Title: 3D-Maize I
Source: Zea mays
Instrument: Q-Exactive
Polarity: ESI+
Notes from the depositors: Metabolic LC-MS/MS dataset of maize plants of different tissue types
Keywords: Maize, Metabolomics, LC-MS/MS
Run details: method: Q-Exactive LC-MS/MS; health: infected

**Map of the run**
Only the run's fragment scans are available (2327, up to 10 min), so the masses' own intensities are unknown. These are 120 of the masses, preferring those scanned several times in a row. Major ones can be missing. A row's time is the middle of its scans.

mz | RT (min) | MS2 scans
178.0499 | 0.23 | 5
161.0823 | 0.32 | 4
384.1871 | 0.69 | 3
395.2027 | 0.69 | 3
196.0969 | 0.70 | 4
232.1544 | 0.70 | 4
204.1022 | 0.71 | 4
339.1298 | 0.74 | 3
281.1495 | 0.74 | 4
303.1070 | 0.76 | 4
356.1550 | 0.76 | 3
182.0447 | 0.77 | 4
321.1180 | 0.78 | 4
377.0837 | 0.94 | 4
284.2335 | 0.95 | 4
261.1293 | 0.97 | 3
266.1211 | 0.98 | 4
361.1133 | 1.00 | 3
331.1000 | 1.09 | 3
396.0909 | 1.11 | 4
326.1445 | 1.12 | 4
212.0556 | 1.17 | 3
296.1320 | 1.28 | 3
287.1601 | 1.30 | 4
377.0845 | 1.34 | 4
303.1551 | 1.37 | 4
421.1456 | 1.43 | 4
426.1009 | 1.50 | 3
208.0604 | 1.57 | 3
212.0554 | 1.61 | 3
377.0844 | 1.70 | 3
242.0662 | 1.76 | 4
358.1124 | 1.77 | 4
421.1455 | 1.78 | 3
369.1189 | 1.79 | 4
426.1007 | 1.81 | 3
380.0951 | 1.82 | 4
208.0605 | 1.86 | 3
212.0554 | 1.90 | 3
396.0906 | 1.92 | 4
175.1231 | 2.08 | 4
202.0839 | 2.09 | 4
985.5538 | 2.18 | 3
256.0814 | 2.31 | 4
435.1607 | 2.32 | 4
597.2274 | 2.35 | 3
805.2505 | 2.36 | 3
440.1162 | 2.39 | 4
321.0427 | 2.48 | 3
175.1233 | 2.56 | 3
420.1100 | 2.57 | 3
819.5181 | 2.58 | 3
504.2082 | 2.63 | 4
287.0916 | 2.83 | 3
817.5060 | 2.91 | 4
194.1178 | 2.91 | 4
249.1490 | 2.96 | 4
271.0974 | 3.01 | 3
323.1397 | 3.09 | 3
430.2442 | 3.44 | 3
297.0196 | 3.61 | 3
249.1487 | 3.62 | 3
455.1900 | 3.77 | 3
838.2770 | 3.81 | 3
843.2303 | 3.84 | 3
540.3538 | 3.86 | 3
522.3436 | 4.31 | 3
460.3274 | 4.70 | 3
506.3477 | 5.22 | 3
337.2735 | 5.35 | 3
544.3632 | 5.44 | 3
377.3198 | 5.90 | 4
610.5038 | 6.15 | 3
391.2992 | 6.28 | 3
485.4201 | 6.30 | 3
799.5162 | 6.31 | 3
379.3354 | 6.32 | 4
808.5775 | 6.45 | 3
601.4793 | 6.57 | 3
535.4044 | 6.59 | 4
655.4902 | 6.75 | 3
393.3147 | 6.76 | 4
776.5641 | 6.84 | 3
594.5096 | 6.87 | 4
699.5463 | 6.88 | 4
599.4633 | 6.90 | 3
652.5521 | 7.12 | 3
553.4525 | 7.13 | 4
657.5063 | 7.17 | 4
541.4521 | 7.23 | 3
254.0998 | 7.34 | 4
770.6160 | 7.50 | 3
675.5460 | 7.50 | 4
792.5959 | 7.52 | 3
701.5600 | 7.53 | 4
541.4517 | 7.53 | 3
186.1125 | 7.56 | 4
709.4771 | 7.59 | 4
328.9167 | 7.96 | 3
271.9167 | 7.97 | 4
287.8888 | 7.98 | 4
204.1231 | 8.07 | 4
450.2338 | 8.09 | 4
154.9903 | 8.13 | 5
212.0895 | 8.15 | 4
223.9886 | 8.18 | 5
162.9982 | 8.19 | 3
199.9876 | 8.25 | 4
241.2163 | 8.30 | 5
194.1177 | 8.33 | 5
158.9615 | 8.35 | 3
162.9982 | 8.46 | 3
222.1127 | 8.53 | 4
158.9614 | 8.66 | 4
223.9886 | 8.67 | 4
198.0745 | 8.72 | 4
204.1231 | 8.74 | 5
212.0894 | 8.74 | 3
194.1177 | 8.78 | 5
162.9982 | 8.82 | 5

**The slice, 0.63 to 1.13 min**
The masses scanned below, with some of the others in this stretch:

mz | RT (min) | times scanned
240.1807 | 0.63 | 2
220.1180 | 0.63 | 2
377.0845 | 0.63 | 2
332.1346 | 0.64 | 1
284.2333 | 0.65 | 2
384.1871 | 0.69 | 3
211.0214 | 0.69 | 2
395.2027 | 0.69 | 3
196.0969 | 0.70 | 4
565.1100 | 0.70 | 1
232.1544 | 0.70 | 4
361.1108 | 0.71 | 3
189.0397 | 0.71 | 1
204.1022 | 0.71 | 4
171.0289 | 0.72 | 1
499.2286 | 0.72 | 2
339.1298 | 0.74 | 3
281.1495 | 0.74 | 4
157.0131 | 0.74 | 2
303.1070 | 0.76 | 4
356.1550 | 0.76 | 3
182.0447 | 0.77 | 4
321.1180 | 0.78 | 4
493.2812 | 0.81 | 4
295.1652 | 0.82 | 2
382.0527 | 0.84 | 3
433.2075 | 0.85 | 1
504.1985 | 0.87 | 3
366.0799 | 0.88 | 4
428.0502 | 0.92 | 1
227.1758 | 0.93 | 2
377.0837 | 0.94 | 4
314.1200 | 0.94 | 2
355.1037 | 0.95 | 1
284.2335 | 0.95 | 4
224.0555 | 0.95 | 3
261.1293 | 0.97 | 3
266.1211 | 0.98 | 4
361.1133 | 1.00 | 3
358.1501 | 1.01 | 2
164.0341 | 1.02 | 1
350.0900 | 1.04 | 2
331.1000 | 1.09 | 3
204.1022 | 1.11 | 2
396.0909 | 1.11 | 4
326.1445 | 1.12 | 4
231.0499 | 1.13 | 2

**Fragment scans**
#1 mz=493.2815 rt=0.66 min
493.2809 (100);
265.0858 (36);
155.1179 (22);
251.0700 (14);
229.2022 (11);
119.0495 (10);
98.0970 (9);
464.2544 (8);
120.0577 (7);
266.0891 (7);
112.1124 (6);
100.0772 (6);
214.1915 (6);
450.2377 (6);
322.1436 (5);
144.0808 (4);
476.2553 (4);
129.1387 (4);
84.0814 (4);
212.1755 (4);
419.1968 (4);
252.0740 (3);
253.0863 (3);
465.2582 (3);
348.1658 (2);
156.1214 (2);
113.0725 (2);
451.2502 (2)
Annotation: [M+H]+ of C28H36N4O4; a weak lead is O=C1C2c3cc(ccc3OC2c2ccc(O)cc2)C2CC(O)=NCCCN1CCCCNCCCN2 or something close to it.
Fragment ions: 84.0814 C5H10N+ | 98.0970 C6H12N+ | 112.1124 C7H14N+ | 119.0495 C8H7O+ | 120.0577 C8H8O+• | 129.1387 C7H17N2+ | 144.0808 C10H10N+ | 155.1179 C8H15N2O+ | 212.1755 C11H22N3O+ | 214.1915 C11H24N3O+ | 229.2022 C11H25N4O+ | 251.0700 C16H11O3+ | 253.0863 C16H13O3+ | 265.0858 C17H13O3+ | 322.1436 C20H20NO3+ | 419.1968 C25H27N2O4+ loss of C3H10N2 | 464.2544 C27H34N3O4+ loss of CH3N | 476.2553 C28H34N3O4+ loss of NH3 | 493.2809 precursor
Chance of each structure for C28H36N4O4 [M+H]+: O=C1C2c3cc(ccc3OC2c2ccc(O)cc2)C2CC(O)=NCCCN1CCCCNCCCN2 0.35 | O=C1CC2NCCCNCCCCN(CCCN1)C(=O)C=Cc1ccc(O)c(c1)Oc1ccc2cc1 0.12 | O=C1CC2NCCCNCCCCN(CCCN1)C(=O)C1c3c(cccc32)OC1c1ccc(O)cc1 0.11 | O=C1CC2NCCCCNCCCN(CCCN1)C(=O)C1c3cc2ccc3OC1c1ccc(O)cc1 0.06 | none of these 0.36

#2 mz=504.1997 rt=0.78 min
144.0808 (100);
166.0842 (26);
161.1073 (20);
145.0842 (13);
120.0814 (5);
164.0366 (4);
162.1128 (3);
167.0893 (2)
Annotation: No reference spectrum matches. No formula scored well. Low-mass fragments fit 161.1073 C10H13N2+, 144.0808 C10H10N+.

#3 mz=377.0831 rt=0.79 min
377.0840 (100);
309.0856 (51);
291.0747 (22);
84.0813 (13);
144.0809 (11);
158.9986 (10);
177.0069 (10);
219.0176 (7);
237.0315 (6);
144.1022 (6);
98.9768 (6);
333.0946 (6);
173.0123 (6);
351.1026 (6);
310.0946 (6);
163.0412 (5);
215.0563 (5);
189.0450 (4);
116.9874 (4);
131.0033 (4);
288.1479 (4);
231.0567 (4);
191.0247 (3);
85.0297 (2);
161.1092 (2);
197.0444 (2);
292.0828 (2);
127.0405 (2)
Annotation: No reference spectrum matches. No formula scored well. Losses from the precursor: CO2 to 333.0946. Low-mass fragments fit 144.1022 C7H14NO2+, 144.0809 C10H10N+, 84.0813 C5H10N+. Often a marker: 84.0813 (lysine or pipecolate immonium); isomers are possible.

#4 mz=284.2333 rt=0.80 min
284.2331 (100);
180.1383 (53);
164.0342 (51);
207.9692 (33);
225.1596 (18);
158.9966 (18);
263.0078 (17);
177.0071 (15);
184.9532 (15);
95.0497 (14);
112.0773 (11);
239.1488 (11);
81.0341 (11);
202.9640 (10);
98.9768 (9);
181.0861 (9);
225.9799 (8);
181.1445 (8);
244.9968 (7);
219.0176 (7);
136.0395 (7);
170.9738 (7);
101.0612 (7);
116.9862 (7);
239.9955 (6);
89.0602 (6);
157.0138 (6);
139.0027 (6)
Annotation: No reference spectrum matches. No formula scored well. Losses from the precursor: C3H9N to 225.1596. Low-mass fragments fit 95.0497 C6H7O+, 89.0602 C4H9O2+, 81.0341 C5H5O+.

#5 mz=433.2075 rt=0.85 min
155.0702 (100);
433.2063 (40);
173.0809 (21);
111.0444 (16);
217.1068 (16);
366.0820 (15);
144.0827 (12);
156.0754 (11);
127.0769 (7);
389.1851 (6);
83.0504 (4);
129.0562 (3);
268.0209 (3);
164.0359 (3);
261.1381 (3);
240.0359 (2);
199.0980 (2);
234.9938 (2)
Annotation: [2M+H]+ of C10H16O5; best candidate, uncertain: Lactone G (AA-DEG), O=C1CCCCC(=O)OCCOCCO1. This ion alone may not settle the call.
Fragment ions: 111.0444 C6H7O2+ | 155.0702 C8H11O3+ | 173.0809 C8H13O4+ | 217.1068 C10H17O5+ | 433.2063 precursor

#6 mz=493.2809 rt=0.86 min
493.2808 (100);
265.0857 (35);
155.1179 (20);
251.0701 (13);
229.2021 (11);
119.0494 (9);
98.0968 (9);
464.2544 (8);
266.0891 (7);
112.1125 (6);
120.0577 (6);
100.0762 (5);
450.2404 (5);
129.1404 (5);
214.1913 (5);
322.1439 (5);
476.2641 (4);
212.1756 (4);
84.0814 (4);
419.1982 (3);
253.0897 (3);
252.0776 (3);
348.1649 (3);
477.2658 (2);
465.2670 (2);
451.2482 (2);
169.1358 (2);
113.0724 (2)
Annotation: [M+H]+ of C28H36N4O4; a weak lead is O=C1C2c3cc(ccc3OC2c2ccc(O)cc2)C2CC(O)=NCCCN1CCCCNCCCN2 or something close to it. Likely class: 2-arylbenzofuran flavonoids.
Fragment ions: 84.0814 C5H10N+ | 98.0968 C6H12N+ | 100.0762 C5H10NO+ | 112.1125 C7H14N+ | 119.0494 C8H7O+ | 120.0577 C8H8O+• | 155.1179 C8H15N2O+ | 212.1756 C11H22N3O+ | 214.1913 C11H24N3O+ | 229.2021 C11H25N4O+ | 251.0701 C16H11O3+ | 252.0776 C14H10N3O2+ | 265.0857 C17H13O3+ | 322.1439 C20H20NO3+ | 419.1982 C25H27N2O4+ loss of C3H10N2 | 450.2404 C26H32N3O4+ loss of C2H5N | 464.2544 C27H34N3O4+ loss of CH3N | 493.2808 precursor
Chance of each structure for C28H36N4O4 [M+H]+: O=C1C2c3cc(ccc3OC2c2ccc(O)cc2)C2CC(O)=NCCCN1CCCCNCCCN2 0.35 | O=C1CC2NCCCNCCCCN(CCCN1)C(=O)C=Cc1ccc(O)c(c1)Oc1ccc2cc1 0.12 | O=C1CC2NCCCNCCCCN(CCCN1)C(=O)C1c3c(cccc32)OC1c1ccc(O)cc1 0.11 | O=C1CC2NCCCCNCCCN(CCCN1)C(=O)C1c3cc2ccc3OC1c1ccc(O)cc1 0.06 | none of these 0.36

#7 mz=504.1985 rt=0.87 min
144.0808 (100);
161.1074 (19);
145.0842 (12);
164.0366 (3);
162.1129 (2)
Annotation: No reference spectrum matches. No formula scored well. Low-mass fragments fit 161.1074 C10H13N2+, 144.0808 C10H10N+.

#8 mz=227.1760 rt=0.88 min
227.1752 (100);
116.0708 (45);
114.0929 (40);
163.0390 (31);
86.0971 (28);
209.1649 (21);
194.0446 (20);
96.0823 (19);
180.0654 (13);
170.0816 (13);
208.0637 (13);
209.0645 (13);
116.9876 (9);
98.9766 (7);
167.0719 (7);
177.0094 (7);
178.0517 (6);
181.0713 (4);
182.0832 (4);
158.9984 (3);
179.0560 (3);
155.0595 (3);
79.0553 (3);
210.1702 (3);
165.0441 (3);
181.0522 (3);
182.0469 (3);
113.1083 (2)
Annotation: Tentative composition C12H23N2O2+.

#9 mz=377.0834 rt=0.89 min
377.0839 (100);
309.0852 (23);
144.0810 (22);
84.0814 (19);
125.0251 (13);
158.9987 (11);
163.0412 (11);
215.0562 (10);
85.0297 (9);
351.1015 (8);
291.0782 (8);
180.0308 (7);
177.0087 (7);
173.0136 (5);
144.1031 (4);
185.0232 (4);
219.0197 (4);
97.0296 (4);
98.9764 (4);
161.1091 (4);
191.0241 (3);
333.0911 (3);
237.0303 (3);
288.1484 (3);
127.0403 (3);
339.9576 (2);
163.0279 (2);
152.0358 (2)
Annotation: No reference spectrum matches. No formula scored well. Low-mass fragments fit 144.0810 C10H10N+, 84.0814 C5H10N+. Often a marker: 84.0814 (lysine or pipecolate immonium); isomers are possible.

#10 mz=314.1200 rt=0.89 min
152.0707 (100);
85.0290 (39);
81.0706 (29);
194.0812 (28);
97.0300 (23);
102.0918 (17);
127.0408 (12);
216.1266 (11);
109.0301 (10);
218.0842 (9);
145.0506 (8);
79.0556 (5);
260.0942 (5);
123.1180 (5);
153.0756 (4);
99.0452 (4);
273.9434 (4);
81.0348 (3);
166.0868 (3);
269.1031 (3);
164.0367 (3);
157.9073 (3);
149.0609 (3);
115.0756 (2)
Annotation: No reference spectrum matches. Tentative formulas, best first: C18H17FNO3+, score 0.12. Low-mass fragments fit 102.0918 C5H12NO+, 85.0290 C4H5O2+, 81.0706 C6H9+.

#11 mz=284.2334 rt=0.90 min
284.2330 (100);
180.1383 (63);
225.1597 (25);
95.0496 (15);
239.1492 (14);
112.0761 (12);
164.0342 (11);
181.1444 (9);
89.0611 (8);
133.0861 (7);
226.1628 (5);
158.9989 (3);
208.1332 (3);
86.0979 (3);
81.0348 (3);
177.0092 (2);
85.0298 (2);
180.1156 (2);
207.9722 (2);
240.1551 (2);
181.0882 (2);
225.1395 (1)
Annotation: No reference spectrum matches. No formula scored well. Losses from the precursor: C3H9N to 225.1597. Low-mass fragments fit 112.0761 C6H10NO+, 95.0496 C6H7O+.

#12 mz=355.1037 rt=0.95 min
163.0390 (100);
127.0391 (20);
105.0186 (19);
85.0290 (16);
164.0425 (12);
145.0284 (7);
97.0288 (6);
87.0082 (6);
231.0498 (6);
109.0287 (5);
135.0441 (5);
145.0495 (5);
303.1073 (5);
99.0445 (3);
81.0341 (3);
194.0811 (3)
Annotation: [M+H]+ of C16H18O9; a weak lead is Chlorogenic Acid, O=C(C=Cc1ccc(O)c(O)c1)OC1CC(O)(C(=O)O)CC(O)C1O or something close to it. Likely class: Cinnamic acids and derivatives.
Fragment ions: 85.0290 C4H5O2+ | 87.0082 C3H3O3+ | 97.0288 C5H5O2+ | 105.0186 C3H5O4+ | 109.0287 C6H5O2+ | 127.0391 C6H7O3+ | 135.0441 C8H7O2+ | 145.0284 C9H5O2+ | 145.0495 C6H9O4+ | 163.0390 C9H7O3+ | 231.0498 C9H11O7+
Chance of each structure for C16H18O9 [M+H]+: Chlorogenic Acid, O=C(C=Cc1ccc(O)c(O)c1)OC1CC(O)(C(=O)O)CC(O)C1O 0.44 | 1-Caffeoylquinic acid, O=C(C=Cc1ccc(O)c(O)c1)OC1(C(=O)O)CC(O)C(O)C(O)C1 0.22 | Cryptochlorogenic acid, O=C(C=Cc1ccc(O)c(O)c1)OC1C(O)CC(O)(C(=O)O)CC1O 0.09 | O=C(C=Cc1ccc(O)c(O)c1)C1C(O)C(O)C(O)CC1(O)C(=O)O 0.04 | O=COC1(O)CC(O)C(O)C(OC(=O)C=Cc2ccc(O)c(O)c2)C1 0.04 | none of these 0.17

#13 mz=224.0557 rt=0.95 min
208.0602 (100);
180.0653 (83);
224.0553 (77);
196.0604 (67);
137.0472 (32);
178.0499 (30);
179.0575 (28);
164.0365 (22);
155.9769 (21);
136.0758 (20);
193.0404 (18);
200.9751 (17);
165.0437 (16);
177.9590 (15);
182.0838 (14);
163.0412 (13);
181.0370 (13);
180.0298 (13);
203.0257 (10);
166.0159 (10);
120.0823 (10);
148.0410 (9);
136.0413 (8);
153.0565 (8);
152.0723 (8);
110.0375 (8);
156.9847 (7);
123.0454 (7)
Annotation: The ion is C10H10NO5+. A better scan would help confirm this.
Fragment ions: 136.0758 C8H10NO+ loss of C2O4 | 137.0472 C7H7NO2+• | 178.0499 C9H8NO3+ loss of CH2O2 | 179.0575 C9H9NO3+• | 180.0298 C8H6NO4+ loss of C2H4O | 180.0653 C9H10NO3+ loss of CO2 | 181.0370 C8H7NO4+• | 196.0604 C9H10NO4+ loss of CO | 224.0553 precursor
Chance of each structure: 6,7-dimethoxy-4H-1,4-benzoxazine-2,3-dione, COc1cc2[nH]c(=O)c(=O)oc2cc1OC as [M+H]+ 0.09 | 2,4-Dihydroxy-6,7-dimethoxy-2H-1,4-benzoxazin-3(4H)-one, COc1cc2c(cc1OC)N(O)C(=O)C(O)O2 as [M+H-H2O]+ 0.04 | 2,4-Dihydroxy-7,8-dimethoxy-2H-1,4-benzoxazin-3(4H)-one, COc1ccc2c(c1OC)OC(O)C(=O)N2O as [M+H-H2O]+ 0.04 | none of these 0.83

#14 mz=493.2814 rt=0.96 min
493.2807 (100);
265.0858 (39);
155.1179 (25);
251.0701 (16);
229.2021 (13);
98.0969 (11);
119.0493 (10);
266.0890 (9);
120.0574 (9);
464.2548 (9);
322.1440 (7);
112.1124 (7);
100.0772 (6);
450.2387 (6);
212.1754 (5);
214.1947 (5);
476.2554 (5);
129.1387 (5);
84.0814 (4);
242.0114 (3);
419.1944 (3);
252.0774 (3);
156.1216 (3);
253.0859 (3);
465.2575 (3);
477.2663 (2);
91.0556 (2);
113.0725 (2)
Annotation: [M+H]+ of C28H36N4O4; a weak lead is O=C1C2c3cc(ccc3OC2c2ccc(O)cc2)C2CC(O)=NCCCN1CCCCNCCCN2 or something close to it. Likely class: 2-arylbenzofuran flavonoids.
Fragment ions: 84.0814 C5H10N+ | 98.0969 C6H12N+ | 112.1124 C7H14N+ | 119.0493 C8H7O+ | 120.0574 C8H8O+• | 129.1387 C7H17N2+ | 155.1179 C8H15N2O+ | 212.1754 C11H22N3O+ | 229.2021 C11H25N4O+ | 251.0701 C16H11O3+ | 252.0774 C14H10N3O2+ | 253.0859 C16H13O3+ | 265.0858 C17H13O3+ | 322.1440 C20H20NO3+ | 450.2387 C26H32N3O4+ loss of C2H5N | 464.2548 C27H34N3O4+ loss of CH3N | 476.2554 C28H34N3O4+ loss of NH3 | 493.2807 precursor
Chance of each structure for C28H36N4O4 [M+H]+: O=C1C2c3cc(ccc3OC2c2ccc(O)cc2)C2CC(O)=NCCCN1CCCCNCCCN2 0.35 | O=C1CC2NCCCNCCCCN(CCCN1)C(=O)C=Cc1ccc(O)c(c1)Oc1ccc2cc1 0.12 | O=C1CC2NCCCNCCCCN(CCCN1)C(=O)C1c3c(cccc32)OC1c1ccc(O)cc1 0.11 | O=C1CC2NCCCCNCCCN(CCCN1)C(=O)C1c3cc2ccc3OC1c1ccc(O)cc1 0.06 | none of these 0.36

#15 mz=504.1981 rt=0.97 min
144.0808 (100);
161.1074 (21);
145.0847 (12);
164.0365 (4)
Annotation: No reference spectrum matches. No formula scored well. Low-mass fragments fit 161.1074 C10H13N2+, 144.0808 C10H10N+.

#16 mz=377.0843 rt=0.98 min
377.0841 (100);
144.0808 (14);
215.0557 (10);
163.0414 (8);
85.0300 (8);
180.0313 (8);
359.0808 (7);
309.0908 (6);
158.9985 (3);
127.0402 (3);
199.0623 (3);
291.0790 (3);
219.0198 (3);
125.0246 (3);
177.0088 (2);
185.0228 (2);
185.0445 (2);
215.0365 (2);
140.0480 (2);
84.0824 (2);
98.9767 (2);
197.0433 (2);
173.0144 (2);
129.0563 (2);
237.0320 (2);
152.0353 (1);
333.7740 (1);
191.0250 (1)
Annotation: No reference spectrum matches. No formula scored well. Low-mass fragments fit 144.0808 C10H10N+.

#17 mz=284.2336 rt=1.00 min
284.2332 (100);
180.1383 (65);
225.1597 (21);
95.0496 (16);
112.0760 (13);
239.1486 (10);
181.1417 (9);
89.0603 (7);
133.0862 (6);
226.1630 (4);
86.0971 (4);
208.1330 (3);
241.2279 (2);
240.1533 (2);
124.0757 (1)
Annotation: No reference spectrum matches. Tentative formulas, best first: C15H30N3O2+, score 0.41. Losses from the precursor: C3H9N to 225.1597. Low-mass fragments fit 112.0760 C6H10NO+, 95.0496 C6H7O+, 89.0603 C4H9O2+, 86.0971 C5H12N+.

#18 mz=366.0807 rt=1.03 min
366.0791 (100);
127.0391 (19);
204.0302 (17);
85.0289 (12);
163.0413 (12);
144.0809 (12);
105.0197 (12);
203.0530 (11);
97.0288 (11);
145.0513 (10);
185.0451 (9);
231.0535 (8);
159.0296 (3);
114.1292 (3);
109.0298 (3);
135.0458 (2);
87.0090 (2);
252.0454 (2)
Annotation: Ion C14H17NNaO9+, likely [M+Na]+ of C14H17NO9; structure open. A better scan would help confirm this.
Fragment ions: 85.0289 C4H5O2+ | 97.0288 C5H5O2+ | 127.0391 C6H7O3+ | 144.0809 C10H10N+ | 159.0296 C6H7O5+ | 185.0451 C8H9O5+ | 203.0530 C6H12NaO6+ | 204.0302 C10H6NO4+ | 231.0535 C12H9NO4+• | 366.0791 precursor

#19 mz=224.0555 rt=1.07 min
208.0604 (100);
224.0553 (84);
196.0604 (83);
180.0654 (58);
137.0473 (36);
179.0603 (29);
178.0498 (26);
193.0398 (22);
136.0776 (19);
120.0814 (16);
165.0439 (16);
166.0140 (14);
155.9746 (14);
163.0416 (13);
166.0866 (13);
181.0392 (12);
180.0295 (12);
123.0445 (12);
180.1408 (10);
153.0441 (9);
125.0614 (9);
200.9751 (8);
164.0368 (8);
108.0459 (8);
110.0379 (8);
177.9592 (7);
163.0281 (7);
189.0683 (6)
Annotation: Tentative composition C10H10NO5+.
Fragment ions: 123.0445 C7H7O2+ | 137.0473 C7H7NO2+• | 166.0140 C7H4NO4+ loss of C3H6O | 178.0498 C9H8NO3+ loss of CH2O2 | 180.0295 C8H6NO4+ loss of C2H4O | 180.0654 C9H10NO3+ loss of CO2 | 196.0604 C9H10NO4+ loss of CO | 224.0553 precursor

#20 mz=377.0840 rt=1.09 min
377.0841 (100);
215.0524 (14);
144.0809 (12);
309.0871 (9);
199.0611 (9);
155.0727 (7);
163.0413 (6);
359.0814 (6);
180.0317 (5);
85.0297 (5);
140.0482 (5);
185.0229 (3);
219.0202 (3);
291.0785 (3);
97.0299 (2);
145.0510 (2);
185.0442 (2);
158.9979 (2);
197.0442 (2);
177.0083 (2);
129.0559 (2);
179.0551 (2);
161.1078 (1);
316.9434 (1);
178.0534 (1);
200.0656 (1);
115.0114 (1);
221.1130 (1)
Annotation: [M+Na]+ of C16H18O9; best candidate, uncertain: Chlorogenic Acid, O=C(C=Cc1ccc(O)c(O)c1)OC1CC(O)(C(=O)O)CC(O)C1O.

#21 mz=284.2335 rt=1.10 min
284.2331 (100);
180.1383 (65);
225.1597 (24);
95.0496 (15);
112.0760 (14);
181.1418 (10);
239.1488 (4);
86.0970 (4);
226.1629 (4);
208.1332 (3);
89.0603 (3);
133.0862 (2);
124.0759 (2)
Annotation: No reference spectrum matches. Tentative formulas, best first: C15H30N3O2+, score 0.30. Losses from the precursor: C3H9N to 225.1597. Low-mass fragments fit 112.0760 C6H10NO+, 95.0496 C6H7O+, 86.0970 C5H12N+.

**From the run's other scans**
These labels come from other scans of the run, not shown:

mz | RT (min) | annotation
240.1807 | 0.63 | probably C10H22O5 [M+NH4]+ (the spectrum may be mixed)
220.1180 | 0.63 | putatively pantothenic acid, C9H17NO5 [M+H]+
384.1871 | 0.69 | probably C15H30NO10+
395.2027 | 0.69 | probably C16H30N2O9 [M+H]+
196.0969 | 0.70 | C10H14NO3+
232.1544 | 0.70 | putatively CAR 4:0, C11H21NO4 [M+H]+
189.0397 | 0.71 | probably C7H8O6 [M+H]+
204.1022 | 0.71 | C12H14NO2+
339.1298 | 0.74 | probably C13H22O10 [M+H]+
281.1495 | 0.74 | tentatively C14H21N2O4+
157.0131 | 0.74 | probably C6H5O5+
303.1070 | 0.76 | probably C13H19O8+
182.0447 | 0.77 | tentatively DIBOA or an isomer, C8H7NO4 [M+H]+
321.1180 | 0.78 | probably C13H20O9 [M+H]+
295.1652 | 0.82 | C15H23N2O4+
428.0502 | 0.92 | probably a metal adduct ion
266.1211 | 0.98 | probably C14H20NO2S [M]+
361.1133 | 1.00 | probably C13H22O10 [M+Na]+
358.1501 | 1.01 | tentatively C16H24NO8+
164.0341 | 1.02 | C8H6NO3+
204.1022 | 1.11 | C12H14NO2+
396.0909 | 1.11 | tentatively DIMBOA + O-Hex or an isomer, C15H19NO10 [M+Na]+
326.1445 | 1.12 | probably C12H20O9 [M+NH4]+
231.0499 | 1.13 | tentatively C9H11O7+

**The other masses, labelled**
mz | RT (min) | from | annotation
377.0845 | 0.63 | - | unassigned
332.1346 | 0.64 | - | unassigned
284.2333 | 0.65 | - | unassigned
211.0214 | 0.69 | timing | probably [M+Na]+ of the molecule that gives 189.0397 (C7H8O6)
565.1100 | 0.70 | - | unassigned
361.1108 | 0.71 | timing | probably [M+Na]+ of the molecule that gives 339.1298 (C13H22O10)
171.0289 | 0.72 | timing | probably [M+H-H2O]+ of the molecule that gives 189.0397 (C7H8O6)
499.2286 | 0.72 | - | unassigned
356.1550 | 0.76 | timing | probably [M+NH4]+ of the molecule that gives 339.1298 (C13H22O10)
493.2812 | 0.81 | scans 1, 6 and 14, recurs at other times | tentatively O=C1C2c3cc(ccc3OC2c2ccc(O)cc2)C2CC(O)=NCCCN1CCCCNCCCN2 or an isomer, C28H36N4O4 [M+H]+ (perhaps background, or a peak's tail)
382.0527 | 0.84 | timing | probably [M+K]+ of the molecule that gives 366.0799 (C14H17NO9)
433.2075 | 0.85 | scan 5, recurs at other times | tentatively Lactone G (AA-DEG), C10H16O5 [2M+H]+, usually a lab contaminant (perhaps background, or a peak's tail)
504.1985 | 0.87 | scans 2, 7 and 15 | unassigned
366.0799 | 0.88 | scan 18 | probably C14H17NO9 [M+Na]+
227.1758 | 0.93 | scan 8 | tentatively C12H23N2O2+
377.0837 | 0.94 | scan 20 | tentatively Chlorogenic Acid, C16H18O9 [M+Na]+
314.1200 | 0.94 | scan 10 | unassigned
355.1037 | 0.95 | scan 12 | tentatively Chlorogenic Acid or an isomer, C16H18O9 [M+H]+
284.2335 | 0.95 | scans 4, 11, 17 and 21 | unassigned
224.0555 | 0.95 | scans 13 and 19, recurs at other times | probably C10H10NO5+ (perhaps background, or a peak's tail)
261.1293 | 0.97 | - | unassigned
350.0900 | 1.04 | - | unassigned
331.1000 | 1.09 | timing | probably [M+Na]+ of the molecule that gives 326.1445 (C12H20O9)

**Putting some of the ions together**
- At 0.71 min, 3 masses probably come from one molecule, C7H8O6: 189.0397 [M+H]+, 211.0214 [M+Na]+ and 171.0289 [M+H-H2O]+.
- At 0.74 min, 3 masses probably come from one molecule, C13H22O10: 339.1298 [M+H]+, 361.1108 [M+Na]+ and 356.1550 [M+NH4]+.
- At 0.88 min, 2 masses probably come from one molecule, C14H17NO9: 366.0799 [M+Na]+ and 382.0527 [M+K]+.
- At 1.12 min, 2 masses probably come from one molecule, C12H20O9: 326.1445 [M+NH4]+ and 331.1000 [M+Na]+.